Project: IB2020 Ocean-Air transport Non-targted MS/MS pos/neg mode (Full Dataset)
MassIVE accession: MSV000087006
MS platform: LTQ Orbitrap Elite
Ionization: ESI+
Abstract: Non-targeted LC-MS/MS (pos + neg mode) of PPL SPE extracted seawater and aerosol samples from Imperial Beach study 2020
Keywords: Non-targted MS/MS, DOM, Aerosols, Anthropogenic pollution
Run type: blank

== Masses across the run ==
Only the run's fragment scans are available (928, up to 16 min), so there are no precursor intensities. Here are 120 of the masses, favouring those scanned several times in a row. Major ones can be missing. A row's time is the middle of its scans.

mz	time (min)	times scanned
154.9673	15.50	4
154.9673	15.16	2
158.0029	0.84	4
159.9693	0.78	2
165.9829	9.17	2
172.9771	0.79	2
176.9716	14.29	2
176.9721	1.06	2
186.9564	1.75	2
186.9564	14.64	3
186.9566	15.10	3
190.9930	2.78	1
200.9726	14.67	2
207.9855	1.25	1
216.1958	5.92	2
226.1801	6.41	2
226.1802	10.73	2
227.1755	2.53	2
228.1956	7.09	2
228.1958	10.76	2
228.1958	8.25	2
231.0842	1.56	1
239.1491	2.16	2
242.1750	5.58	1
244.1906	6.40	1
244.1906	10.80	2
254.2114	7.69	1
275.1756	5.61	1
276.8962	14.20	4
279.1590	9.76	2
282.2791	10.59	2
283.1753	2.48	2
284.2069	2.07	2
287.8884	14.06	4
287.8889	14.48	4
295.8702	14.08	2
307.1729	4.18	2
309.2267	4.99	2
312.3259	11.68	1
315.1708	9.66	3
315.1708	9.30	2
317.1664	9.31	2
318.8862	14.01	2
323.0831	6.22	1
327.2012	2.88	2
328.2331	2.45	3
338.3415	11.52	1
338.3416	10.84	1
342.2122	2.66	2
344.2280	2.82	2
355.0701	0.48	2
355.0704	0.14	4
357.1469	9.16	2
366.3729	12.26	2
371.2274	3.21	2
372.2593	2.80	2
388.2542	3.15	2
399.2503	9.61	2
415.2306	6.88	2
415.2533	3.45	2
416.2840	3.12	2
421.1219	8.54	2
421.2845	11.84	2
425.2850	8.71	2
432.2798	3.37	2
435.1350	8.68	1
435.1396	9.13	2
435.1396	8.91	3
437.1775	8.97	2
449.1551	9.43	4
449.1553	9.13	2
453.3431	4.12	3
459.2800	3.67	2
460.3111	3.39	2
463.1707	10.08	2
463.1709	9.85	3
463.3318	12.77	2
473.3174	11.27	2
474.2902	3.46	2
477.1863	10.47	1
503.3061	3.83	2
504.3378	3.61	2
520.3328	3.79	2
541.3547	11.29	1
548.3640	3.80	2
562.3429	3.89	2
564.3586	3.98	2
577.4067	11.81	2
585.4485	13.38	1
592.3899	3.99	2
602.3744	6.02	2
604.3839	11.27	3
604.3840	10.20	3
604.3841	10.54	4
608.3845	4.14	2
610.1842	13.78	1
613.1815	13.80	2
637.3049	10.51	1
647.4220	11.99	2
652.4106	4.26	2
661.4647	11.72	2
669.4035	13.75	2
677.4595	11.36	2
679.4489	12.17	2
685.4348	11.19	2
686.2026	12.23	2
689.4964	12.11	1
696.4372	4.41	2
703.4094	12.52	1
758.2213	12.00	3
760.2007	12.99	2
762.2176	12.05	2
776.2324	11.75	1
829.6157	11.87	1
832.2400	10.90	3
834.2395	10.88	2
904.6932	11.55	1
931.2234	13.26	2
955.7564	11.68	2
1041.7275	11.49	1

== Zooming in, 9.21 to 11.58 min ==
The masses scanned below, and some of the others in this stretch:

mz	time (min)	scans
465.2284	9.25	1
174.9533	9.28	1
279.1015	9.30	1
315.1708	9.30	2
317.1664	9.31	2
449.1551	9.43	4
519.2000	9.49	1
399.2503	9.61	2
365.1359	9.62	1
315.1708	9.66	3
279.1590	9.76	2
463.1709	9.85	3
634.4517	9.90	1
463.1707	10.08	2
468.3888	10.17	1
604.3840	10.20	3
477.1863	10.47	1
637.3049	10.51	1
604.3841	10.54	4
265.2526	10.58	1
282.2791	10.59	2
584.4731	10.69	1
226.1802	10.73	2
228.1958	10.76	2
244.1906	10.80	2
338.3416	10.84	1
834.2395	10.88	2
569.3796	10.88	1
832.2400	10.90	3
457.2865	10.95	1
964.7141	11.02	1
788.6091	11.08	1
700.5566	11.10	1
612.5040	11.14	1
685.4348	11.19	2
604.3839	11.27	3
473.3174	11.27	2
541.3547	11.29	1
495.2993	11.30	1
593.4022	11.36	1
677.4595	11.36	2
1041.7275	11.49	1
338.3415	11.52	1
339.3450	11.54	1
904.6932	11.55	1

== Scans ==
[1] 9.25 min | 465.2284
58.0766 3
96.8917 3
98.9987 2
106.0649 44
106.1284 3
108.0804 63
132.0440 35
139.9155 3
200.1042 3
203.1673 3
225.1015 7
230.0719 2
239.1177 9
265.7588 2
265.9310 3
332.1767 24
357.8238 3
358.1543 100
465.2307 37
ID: Ion C29H29N4O2+, likely [M+H]+ of C29H28N4O2; structure open.
Fragment ions:
465.2307 = C29H29N4O2+ precursor
358.1543 = C22H20N3O2+
332.1767 = C23H24O2+•
239.1177 = C15H15N2O+
225.1015 = C14H13N2O+
132.0440 = C8H6NO+
108.0804 = C7H10N+
106.0649 = C7H8N+

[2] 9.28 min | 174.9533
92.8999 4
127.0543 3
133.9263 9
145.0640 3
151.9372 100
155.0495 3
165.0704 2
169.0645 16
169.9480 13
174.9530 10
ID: Reads as inorganic or metal-containing ion.

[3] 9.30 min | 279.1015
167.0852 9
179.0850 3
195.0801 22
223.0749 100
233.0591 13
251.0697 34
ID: Ion formula C18H15O3+; adduct and structure open.
Fragment ions:
251.0697 = C16H11O3+ (C2H4 lost)
233.0591 = C16H9O2+ (C2H6O lost)
223.0749 = C15H11O2+ (C3H4O lost)
195.0801 = C14H11O+ (C4H4O2 lost)
167.0852 = C13H11+

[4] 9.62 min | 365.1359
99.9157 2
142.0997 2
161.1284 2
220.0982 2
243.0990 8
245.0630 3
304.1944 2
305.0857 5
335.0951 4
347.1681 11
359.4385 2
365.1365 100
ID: Tentative composition C20H22NaO5+. A better scan would help confirm this.

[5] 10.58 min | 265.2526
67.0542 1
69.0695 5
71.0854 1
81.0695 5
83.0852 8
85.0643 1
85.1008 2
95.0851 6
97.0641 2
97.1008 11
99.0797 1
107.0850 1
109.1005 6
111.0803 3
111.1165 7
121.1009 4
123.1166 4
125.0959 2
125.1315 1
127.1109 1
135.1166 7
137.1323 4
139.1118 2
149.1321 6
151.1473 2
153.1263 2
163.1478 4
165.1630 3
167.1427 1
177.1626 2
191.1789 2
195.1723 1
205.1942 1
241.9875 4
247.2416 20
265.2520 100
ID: Ion formula C18H33O+; adduct and structure open.
Fragment ions:
265.2520 = C18H33O+ precursor
247.2416 = C18H31+ (H2O lost)
205.1942 = C15H25+ (C3H8O lost)
191.1789 = C14H23+ (C4H10O lost)
177.1626 = C13H21+ (C5H12O lost)
167.1427 = C11H19O+ (C7H14 lost)
165.1630 = C12H21+
163.1478 = C12H19+
153.1263 = C10H17O+
151.1473 = C11H19+
149.1321 = C11H17+
139.1118 = C9H15O+
137.1323 = C10H17+
135.1166 = C10H15+
127.1109 = C8H15O+
125.1315 = C9H17+
125.0959 = C8H13O+
123.1166 = C9H15+
121.1009 = C9H13+
111.1165 = C8H15+
111.0803 = C7H11O+
109.1005 = C8H13+
107.0850 = C8H11+
99.0797 = C6H11O+
97.1008 = C7H13+
97.0641 = C6H9O+
95.0851 = C7H11+
85.1008 = C6H13+
85.0643 = C5H9O+
83.0852 = C6H11+
81.0695 = C6H9+
71.0854 = C5H11+
69.0695 = C5H9+
67.0542 = C5H7+

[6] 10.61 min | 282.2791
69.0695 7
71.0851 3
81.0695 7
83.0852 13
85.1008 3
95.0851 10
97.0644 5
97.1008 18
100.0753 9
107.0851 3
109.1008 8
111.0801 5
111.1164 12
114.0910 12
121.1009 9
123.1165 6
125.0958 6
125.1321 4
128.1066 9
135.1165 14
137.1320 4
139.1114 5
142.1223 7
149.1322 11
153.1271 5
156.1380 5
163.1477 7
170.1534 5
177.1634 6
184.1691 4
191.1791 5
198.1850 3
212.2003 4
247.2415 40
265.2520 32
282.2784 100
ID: Tentatively the lipid FA 18:1 amide (C18H35NO, [M+H]+).
Fragment ions:
282.2784 = C18H36NO+ precursor
265.2520 = C18H33O+ (NH3 lost)
247.2415 = C18H31+ (H2O + NH3 lost)
212.2003 = C13H26NO+ (C5H10 lost)
198.1850 = C12H24NO+ (C6H12 lost)
184.1691 = C11H22NO+ (C7H14 lost)
170.1534 = C10H20NO+
156.1380 = C9H18NO+
153.1271 = C10H17O+
149.1322 = C11H17+
142.1223 = C8H16NO+
139.1114 = C9H15O+
137.1320 = C10H17+
135.1165 = C10H15+
128.1066 = C7H14NO+
125.1321 = C9H17+
125.0958 = C8H13O+
123.1165 = C9H15+
121.1009 = C9H13+
114.0910 = C6H12NO+
111.1164 = C8H15+
111.0801 = C7H11O+
109.1008 = C8H13+
107.0851 = C8H11+
100.0753 = C5H10NO+
97.1008 = C7H13+
97.0644 = C6H9O+
95.0851 = C7H11+
85.1008 = C6H13+
83.0852 = C6H11+
81.0695 = C6H9+
71.0851 = C5H11+
69.0695 = C5H9+

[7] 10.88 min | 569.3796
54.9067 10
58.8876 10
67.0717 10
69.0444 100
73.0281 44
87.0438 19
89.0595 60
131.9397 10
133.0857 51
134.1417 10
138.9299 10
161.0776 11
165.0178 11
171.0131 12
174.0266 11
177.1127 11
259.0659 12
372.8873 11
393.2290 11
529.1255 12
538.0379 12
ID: No formula scored well. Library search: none.

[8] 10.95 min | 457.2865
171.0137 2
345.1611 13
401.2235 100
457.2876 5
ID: Tentative composition C28H42O3P+. A better scan would help confirm this.
Fragment ions:
457.2876 = C28H42O3P+ precursor
401.2235 = C24H34O3P+ (C4H8 lost)
345.1611 = C20H26O3P+
Structure candidates for C28H41O3P [M+H]+, most likely first:
CC(C)(C)c1cc(C(C)(C)C)c2op(O)oc3c(C(C)(C)C)cc(C(C)(C)C)cc3c2c1: 17%
other: 83%

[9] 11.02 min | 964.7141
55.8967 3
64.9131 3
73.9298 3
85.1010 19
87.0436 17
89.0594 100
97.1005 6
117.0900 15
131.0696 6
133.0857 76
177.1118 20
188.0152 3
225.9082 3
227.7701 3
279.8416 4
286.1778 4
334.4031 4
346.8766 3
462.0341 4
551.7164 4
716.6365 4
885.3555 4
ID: [M+NH4]+ of C48H98O17; a weak lead is CCCCCCCCCCCCCCCCOCCOCCOCCOCCOCCOCCOCCOCCOCCOCCOCCOCCOCCOCCOCCOCCO or something close to it.
Fragment ions:
177.1118 = C8H17O4+
133.0857 = C6H13O3+
131.0696 = C6H11O3+
117.0900 = C6H13O2+
97.1005 = C7H13+
89.0594 = C4H9O2+
87.0436 = C4H7O2+
85.1010 = C6H13+

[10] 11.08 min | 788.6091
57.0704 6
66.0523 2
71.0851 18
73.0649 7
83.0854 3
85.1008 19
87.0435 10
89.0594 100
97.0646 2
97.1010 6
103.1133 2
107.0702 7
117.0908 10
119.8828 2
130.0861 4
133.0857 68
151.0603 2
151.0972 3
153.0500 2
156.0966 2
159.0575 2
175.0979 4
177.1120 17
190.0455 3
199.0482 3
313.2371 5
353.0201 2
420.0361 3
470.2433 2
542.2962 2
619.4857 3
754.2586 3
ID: Ion C40H86NO13+, likely [M+NH4]+ of C40H82O13; structure open.
Fragment ions:
313.2371 = C18H33O4+
177.1120 = C8H17O4+
133.0857 = C6H13O3+
117.0908 = C6H13O2+
107.0702 = C4H11O3+
97.1010 = C7H13+
89.0594 = C4H9O2+
87.0435 = C4H7O2+
85.1008 = C6H13+
73.0649 = C4H9O+
71.0851 = C5H11+
57.0704 = C4H9+

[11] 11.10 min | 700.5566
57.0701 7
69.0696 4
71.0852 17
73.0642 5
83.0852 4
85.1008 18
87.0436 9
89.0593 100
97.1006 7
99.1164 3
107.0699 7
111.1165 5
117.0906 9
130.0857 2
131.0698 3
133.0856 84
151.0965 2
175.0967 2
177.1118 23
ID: Ion C36H78NO11+, likely [M+NH4]+ of C36H74O11; structure open. Likely class: Organooxygen compounds.
Fragment ions:
177.1118 = C8H17O4+
133.0856 = C6H13O3+
117.0906 = C6H13O2+
111.1165 = C8H15+
107.0699 = C4H11O3+
97.1006 = C7H13+
89.0593 = C4H9O2+
87.0436 = C4H7O2+
85.1008 = C6H13+
83.0852 = C6H11+
73.0642 = C4H9O+
71.0852 = C5H11+
57.0701 = C4H9+
Structure candidates for C36H74O11 [M+NH4]+, most likely first:
CCCCCCCCCCCCCCCCOCCOCCOCCOCCOCCOCCOCCOCCOCCOCCO: 50%
other: 50%

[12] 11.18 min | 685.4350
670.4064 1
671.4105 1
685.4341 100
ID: Ion formula C42H63NaO4P+; adduct and structure open. Another ion of the same compound would help confirm this.

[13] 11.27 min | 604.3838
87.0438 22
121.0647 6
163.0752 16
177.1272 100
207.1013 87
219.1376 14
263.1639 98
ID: [M+NH4]+ of C34H50O8, probably Cc1cc(CCC(=O)OCCOCCOCCOC(=O)CCc2cc(C)c(O)c(C(C)(C)C)c2)cc(C(C)(C)C)c1O.
Fragment ions:
263.1639 = C16H23O3+ (*CCOC(=O)CCc1cc(C)c(O)c(C(C)(C)C)c1)
219.1376 = C14H19O2+ (*C(=O)CCc1cc(C)c(O)c(C(C)(C)C)c1)
207.1013 = C12H15O3+
177.1272 = C12H17O+ (*Cc1cc(C)c(O)c(C(C)(C)C)c1)
163.0752 = C10H11O2+
121.0647 = C8H9O+
87.0438 = C4H7O2+
Structure candidates for C34H50O8 [M+NH4]+, most likely first:
Cc1cc(CCC(=O)OCCOCCOCCOC(=O)CCc2cc(C)c(O)c(C(C)(C)C)c2)cc(C(C)(C)C)c1O: 85%
other: 15%

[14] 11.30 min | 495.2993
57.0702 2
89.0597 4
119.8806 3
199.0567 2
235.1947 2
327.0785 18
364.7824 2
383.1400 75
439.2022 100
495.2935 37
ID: Tentative composition C29H45NaO3P+. Another ion of the same compound would help confirm this. Much of the strong signal is not assigned to this ion.

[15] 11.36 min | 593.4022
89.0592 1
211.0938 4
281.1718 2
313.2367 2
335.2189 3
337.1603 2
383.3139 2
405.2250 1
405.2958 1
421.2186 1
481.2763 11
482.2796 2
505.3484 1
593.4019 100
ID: Ion C32H58NaO8+, likely [M+Na]+ of C32H58O8; structure open. Likely class: Fatty Acyls.
Fragment ions:
593.4019 = C32H58NaO8+ precursor
505.3484 = C28H50NaO6+ (C4H8O2 lost)
481.2763 = C24H42NaO8+
421.2186 = C21H34NaO7+
405.2958 = C23H42NaO4+
405.2250 = C21H34NaO6+
383.3139 = C23H43O4+
337.1603 = C16H26NaO6+
335.2189 = C18H32NaO4+
313.2367 = C18H33O4+
281.1718 = C14H26NaO4+
211.0938 = C9H16NaO4+

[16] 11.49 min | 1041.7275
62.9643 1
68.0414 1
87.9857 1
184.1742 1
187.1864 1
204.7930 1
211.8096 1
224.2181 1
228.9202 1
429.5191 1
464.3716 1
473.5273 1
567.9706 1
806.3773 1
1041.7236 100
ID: Tentative composition C52H106NaO18+. Another ion of the same compound would help confirm this.

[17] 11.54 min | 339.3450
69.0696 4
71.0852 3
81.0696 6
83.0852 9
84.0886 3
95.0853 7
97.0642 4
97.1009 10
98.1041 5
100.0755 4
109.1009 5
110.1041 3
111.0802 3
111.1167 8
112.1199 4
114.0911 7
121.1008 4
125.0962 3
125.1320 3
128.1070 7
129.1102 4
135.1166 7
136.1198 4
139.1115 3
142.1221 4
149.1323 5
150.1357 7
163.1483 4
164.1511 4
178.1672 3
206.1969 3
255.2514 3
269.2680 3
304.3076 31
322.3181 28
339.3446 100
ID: Ion formula C22H44NO+; adduct and structure open. What was isolated is the M+1 isotope of that ion.

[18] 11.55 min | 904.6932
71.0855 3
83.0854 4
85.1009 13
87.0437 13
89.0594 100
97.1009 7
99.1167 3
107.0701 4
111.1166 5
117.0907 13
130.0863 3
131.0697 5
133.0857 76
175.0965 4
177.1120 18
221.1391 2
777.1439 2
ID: Ion C46H98NO15+, likely [M+NH4]+ of C46H94O15; structure open. Likely class: Organooxygen compounds.
Fragment ions:
177.1120 = C8H17O4+
133.0857 = C6H13O3+
131.0697 = C6H11O3+
117.0907 = C6H13O2+
111.1166 = C8H15+
107.0701 = C4H11O3+
97.1009 = C7H13+
89.0594 = C4H9O2+
87.0437 = C4H7O2+
85.1009 = C6H13+
Structure candidates for C46H94O15 [M+NH4]+, most likely first:
CCCCCCCCCCCCCCCCCCOCCOCCOCCOCCOCCOCCOCCOCCOCCOCCOCCOCCOCCOCCO: 48%
other: 52%

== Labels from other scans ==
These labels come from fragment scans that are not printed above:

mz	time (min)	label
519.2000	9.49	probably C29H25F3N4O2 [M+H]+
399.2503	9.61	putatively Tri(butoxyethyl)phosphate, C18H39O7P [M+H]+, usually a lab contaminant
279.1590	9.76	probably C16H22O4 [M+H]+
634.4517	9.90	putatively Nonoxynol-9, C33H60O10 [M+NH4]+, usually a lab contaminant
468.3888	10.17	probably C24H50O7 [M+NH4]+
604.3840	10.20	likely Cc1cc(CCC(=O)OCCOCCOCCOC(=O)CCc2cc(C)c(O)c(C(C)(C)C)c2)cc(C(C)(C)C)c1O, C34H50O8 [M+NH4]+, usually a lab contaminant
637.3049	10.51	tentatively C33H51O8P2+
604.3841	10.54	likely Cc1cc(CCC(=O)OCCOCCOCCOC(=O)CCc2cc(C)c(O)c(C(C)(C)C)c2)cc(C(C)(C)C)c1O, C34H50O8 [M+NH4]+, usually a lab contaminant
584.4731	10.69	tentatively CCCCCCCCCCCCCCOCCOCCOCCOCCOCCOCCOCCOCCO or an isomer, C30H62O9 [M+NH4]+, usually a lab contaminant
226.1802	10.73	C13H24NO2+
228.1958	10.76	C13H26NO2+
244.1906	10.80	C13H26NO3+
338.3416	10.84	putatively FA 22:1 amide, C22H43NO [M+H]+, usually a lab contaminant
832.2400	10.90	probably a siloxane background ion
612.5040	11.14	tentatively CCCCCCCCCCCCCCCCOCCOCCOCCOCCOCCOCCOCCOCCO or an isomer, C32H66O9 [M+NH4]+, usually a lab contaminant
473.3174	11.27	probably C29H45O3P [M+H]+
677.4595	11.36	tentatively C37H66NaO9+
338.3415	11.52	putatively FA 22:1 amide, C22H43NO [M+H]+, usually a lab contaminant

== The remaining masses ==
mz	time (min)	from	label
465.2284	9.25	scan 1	probably C29H28N4O2 [M+H]+
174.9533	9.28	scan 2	probably an inorganic or metal-containing ion
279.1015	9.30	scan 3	C18H15O3+
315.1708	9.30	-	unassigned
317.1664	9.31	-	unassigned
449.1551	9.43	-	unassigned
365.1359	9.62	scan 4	tentatively C20H22NaO5+
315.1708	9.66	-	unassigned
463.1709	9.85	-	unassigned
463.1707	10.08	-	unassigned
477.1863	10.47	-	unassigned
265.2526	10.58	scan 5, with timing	probably [M+H-NH3]+ of the molecule that gives 282.2791 (tentatively FA 18:1 amide), usually a lab contaminant
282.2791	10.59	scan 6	tentatively FA 18:1 amide, C18H35NO [M+H]+, usually a lab contaminant
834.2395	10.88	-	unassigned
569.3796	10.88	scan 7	unassigned
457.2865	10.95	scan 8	tentatively C28H42O3P+
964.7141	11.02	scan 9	tentatively CCCCCCCCCCCCCCCCOCCOCCOCCOCCOCCOCCOCCOCCOCCOCCOCCOCCOCCOCCOCCOCCO or an isomer, C48H98O17 [M+NH4]+, usually a lab contaminant
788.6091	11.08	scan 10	probably C40H82O13 [M+NH4]+
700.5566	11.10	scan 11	probably C36H74O11 [M+NH4]+
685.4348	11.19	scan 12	probably C42H63NaO4P+
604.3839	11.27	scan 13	likely Cc1cc(CCC(=O)OCCOCCOCCOC(=O)CCc2cc(C)c(O)c(C(C)(C)C)c2)cc(C(C)(C)C)c1O, C34H50O8 [M+NH4]+, usually a lab contaminant
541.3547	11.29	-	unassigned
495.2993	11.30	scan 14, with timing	probably [M+Na]+ of the molecule that gives 473.3174 (C29H45O3P)
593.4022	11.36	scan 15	probably C32H58O8 [M+Na]+
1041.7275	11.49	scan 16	tentatively C52H106NaO18+
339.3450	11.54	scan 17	perhaps an isotope peak of C22H44NO+
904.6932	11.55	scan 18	probably C46H94O15 [M+NH4]+

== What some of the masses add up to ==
- At 10.59 min, 2 masses probably come from one molecule, tentatively FA 18:1 amide (C18H35NO), usually a lab contaminant: 282.2791 [M+H]+ and 265.2526 [M+H-NH3]+.
- At 11.27 min, 2 masses probably come from one molecule, C29H45O3P: 473.3174 [M+H]+ and 495.2993 [M+Na]+.